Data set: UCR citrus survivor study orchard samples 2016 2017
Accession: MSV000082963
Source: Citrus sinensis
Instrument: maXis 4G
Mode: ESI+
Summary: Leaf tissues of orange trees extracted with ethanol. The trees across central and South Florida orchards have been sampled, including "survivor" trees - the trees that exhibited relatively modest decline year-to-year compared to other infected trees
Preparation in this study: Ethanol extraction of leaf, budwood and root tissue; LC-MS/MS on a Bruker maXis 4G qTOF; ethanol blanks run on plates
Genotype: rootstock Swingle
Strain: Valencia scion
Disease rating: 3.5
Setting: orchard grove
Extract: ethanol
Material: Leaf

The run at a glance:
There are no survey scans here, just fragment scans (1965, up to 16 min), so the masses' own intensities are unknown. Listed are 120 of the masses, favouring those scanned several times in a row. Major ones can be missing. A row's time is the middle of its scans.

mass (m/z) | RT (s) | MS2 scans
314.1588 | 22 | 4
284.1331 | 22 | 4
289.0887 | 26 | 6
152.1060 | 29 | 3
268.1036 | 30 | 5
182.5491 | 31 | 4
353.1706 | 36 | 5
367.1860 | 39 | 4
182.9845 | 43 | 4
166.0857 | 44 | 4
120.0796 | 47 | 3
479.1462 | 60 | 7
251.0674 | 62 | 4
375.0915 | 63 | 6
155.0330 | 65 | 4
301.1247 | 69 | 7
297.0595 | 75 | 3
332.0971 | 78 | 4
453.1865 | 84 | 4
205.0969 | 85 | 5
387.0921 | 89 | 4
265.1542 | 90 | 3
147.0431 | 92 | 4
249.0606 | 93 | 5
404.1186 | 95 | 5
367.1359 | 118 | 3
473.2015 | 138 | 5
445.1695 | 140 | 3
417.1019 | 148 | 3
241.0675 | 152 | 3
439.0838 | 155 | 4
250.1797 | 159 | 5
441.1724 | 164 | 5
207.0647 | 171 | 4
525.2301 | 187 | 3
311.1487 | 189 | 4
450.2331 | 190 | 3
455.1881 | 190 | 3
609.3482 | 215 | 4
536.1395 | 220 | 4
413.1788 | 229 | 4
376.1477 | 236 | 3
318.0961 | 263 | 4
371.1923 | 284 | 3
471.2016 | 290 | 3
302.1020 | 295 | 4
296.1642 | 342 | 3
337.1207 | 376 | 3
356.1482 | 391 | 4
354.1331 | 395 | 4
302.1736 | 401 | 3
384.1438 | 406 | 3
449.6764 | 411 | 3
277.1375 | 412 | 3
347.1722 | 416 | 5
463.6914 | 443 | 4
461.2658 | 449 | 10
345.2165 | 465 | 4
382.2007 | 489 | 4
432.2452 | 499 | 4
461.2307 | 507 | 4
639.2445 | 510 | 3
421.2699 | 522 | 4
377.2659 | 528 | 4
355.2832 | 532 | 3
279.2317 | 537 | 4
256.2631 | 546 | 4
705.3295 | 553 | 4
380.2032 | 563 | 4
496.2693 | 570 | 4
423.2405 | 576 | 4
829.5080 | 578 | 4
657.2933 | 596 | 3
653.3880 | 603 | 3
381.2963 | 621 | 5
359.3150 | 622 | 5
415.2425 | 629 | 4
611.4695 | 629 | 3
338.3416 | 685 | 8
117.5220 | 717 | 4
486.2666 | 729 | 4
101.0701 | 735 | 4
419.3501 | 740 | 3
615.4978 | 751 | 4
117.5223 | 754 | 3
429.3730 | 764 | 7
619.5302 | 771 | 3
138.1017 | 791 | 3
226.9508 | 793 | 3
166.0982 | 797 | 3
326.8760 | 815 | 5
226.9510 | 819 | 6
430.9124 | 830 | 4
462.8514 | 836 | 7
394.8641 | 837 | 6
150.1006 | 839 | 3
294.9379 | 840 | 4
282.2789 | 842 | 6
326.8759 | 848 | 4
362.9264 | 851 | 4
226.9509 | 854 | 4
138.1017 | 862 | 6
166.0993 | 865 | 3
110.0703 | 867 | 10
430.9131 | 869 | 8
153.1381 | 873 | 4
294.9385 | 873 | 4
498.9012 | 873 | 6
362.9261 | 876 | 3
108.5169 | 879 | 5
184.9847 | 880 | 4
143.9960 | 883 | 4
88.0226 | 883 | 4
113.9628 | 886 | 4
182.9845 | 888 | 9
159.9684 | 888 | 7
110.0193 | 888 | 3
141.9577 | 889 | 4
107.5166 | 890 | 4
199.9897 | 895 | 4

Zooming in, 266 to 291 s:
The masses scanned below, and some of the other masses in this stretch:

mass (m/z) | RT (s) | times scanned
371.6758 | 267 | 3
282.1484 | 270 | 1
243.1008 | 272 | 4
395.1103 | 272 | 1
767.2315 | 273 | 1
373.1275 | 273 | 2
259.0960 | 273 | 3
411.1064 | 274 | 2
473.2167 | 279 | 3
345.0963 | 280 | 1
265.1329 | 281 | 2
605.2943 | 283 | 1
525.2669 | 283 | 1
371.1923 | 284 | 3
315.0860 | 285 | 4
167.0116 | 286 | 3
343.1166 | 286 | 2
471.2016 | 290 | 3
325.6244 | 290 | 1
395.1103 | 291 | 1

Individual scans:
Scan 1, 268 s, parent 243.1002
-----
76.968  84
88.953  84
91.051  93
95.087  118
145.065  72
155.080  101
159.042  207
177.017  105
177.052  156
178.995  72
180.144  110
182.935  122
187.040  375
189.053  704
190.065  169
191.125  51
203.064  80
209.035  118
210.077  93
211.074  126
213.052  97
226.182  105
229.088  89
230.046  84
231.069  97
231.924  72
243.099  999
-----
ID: Composition C15H15O3+; not identified further. A better scan would help confirm this.

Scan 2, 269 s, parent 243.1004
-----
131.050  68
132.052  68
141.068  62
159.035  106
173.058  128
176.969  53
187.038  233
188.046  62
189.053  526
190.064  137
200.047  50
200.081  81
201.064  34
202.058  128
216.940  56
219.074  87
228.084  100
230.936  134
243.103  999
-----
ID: Ion formula probably C15H15O3+.

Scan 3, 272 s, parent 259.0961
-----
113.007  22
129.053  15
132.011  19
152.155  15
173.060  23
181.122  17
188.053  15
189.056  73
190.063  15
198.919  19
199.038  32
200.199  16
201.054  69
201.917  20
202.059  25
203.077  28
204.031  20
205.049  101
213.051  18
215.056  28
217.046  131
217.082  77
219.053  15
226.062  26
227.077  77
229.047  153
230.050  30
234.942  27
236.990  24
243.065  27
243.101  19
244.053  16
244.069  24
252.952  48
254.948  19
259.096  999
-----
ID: Composition C15H15O4+; not identified further.

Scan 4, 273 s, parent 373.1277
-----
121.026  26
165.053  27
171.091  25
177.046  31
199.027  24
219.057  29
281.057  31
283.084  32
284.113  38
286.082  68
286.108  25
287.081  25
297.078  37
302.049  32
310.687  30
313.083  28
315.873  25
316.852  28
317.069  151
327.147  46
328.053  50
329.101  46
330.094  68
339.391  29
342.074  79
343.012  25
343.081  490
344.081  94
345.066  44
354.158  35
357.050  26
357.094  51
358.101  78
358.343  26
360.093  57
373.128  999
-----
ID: Likely formula C20H20O7 ([M+H]+, ion C20H21O7+).
Peak formulas, by exact mass: m/z 373.128 C20H21O7+ precursor | m/z 357.094 C19H17O7+ (loss of CH4) | m/z 343.081 C18H15O7+ (loss of C2H6) | m/z 329.101 C18H17O6+ (loss of C2H4O) | m/z 165.053 C9H9O3+

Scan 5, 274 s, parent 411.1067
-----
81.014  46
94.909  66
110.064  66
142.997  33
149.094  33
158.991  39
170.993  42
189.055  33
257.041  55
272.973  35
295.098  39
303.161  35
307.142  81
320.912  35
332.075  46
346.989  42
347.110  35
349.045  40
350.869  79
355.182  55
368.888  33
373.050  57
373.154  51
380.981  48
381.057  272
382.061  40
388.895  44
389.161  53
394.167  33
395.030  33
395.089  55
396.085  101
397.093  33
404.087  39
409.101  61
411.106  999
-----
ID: Ion formula probably C20H20NaO8+. A better scan would help confirm this.

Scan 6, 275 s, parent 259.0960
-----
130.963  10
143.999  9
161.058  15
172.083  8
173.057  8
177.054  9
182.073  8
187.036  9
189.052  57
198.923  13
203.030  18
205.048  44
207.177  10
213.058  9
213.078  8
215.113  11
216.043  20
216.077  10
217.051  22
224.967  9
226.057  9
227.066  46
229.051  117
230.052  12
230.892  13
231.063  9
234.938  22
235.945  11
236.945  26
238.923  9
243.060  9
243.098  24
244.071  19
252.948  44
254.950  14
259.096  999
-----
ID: Composition C15H15O4+; not identified further.

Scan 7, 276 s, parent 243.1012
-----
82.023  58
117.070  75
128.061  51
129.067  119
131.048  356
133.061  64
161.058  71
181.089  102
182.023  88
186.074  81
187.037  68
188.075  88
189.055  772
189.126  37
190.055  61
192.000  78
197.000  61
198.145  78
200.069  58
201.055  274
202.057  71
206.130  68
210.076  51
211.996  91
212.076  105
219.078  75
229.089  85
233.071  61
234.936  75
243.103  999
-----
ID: Composition C15H15O3+; not identified further. Likely class: Coumarins and derivatives.
Peak formulas, by exact mass: m/z 243.103 C15H15O3+ precursor | m/z 201.055 C12H9O3+ (loss of C3H6) | m/z 189.055 C11H9O3+ (loss of C4H6) | m/z 161.058 C10H9O2+ (loss of C5H6O) | m/z 131.048 C9H7O+ | m/z 117.070 C9H9+
Possible structures for C15H16O4 [M+H-H2O]+ (probability): Auraptenol, C=C(C)C(O)Cc1c(OC)ccc2ccc(=O)oc12: 11% | something else: 89%

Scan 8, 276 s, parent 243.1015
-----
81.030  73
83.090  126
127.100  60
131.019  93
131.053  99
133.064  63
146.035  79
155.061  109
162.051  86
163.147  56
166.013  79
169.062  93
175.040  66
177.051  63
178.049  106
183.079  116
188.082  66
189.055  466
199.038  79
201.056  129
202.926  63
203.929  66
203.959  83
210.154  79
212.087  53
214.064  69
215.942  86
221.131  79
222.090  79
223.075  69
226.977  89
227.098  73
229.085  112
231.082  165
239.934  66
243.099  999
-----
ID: Composition C15H15O3+; not identified further.

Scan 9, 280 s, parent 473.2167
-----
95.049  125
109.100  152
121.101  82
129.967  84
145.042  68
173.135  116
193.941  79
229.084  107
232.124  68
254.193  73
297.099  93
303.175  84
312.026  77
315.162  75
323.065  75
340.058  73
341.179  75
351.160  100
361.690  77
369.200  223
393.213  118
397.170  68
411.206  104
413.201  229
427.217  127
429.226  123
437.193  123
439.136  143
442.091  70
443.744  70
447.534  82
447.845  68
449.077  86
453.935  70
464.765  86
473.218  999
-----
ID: Ion formula probably C26H33O8+. A better scan would help confirm this.

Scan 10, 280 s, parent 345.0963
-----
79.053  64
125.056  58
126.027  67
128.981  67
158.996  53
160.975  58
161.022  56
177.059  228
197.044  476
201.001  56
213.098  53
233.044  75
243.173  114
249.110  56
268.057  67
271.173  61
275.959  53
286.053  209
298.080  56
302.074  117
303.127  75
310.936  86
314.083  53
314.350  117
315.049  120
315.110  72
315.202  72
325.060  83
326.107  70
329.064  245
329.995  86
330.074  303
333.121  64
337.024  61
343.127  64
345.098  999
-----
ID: Ion formula probably C18H17O7+.

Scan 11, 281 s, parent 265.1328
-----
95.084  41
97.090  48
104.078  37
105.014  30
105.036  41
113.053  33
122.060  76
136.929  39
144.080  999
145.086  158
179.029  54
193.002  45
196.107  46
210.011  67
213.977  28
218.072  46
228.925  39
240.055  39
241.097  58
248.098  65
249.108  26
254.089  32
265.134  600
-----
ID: Likely formula C17H16N2O ([M+H]+, ion C17H17N2O+). A better scan would help confirm this.
Peak formulas, by exact mass: m/z 265.134 C17H17N2O+ precursor | m/z 144.080 C10H10N+ | m/z 122.060 C7H8NO+
Possible structures for C17H16N2O [M+H]+ (probability): N-[2-(1H-indol-3-yl)ethyl]benzamide, O=C(NCCc1c[nH]c2ccccc12)c1ccccc1: 35% | something else: 65%

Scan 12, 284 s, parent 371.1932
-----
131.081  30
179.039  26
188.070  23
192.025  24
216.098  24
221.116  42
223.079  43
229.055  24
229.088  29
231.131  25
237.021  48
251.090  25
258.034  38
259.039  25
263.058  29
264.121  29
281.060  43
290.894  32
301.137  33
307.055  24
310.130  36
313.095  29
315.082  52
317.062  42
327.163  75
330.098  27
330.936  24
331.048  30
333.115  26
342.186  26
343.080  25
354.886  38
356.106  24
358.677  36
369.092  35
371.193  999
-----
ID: Ion formula probably C19H28N2NaO4+. Another ion of the same compound would help confirm this.

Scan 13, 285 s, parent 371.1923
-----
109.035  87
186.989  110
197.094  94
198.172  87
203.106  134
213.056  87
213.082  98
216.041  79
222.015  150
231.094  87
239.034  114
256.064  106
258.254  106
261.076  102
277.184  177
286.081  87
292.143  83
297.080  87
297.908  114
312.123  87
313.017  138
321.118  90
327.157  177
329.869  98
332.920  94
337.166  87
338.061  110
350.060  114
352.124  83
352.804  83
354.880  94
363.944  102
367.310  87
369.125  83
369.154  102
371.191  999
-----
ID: Composition C19H28N2NaO4+; not identified further. Another ion of the same compound would help confirm this.

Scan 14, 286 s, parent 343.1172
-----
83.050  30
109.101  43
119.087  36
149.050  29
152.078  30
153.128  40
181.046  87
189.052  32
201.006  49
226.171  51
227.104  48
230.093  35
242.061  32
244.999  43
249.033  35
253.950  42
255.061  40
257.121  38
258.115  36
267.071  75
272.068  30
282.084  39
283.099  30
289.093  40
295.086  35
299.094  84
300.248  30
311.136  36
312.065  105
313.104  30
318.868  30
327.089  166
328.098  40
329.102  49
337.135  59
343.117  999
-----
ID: Ion formula probably C19H19O6+. A better scan would help confirm this.

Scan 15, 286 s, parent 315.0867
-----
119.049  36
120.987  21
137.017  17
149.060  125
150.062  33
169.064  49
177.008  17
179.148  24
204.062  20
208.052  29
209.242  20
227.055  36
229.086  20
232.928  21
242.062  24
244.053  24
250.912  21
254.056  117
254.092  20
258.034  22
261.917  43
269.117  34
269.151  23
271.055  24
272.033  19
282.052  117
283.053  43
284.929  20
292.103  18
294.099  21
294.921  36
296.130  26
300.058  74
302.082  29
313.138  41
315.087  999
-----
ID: Likely formula C17H14O6 ([M+H]+, ion C17H15O6+).

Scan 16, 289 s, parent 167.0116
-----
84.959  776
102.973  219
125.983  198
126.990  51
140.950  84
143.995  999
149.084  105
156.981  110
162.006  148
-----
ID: Likely inorganic or metal-containing ion.

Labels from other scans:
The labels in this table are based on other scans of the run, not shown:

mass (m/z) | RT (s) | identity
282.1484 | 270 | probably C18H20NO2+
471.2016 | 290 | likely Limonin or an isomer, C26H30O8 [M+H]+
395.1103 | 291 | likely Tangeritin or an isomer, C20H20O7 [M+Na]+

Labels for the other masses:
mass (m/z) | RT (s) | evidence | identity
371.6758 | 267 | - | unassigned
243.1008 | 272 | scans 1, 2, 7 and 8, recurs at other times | probably C15H15O3+ (perhaps background, or a peak's tail)
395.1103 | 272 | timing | probably [M+Na]+ of the molecule that gives 373.1275 (C20H20O7)
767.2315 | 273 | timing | probably [2M+Na]+ of the molecule that gives 373.1275 (C20H20O7)
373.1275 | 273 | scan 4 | probably C20H20O7 [M+H]+
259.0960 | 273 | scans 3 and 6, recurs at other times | probably C15H15O4+ (perhaps background, or a peak's tail)
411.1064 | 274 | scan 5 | tentatively C20H20NaO8+
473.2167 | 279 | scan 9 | tentatively C26H33O8+
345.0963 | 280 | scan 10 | tentatively C18H17O7+
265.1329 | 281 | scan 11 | probably C17H16N2O [M+H]+
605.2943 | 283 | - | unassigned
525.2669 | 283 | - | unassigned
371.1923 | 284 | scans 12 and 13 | tentatively C19H28N2NaO4+
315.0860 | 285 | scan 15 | probably C17H14O6 [M+H]+
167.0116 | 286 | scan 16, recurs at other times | probably an inorganic or metal-containing ion (perhaps background, or a peak's tail)
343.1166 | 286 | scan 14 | tentatively C19H19O6+
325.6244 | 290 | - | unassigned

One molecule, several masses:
- At 273 s, 3 masses probably come from one molecule, C20H20O7: 373.1275 [M+H]+, 395.1103 [M+Na]+ and 767.2315 [2M+Na]+.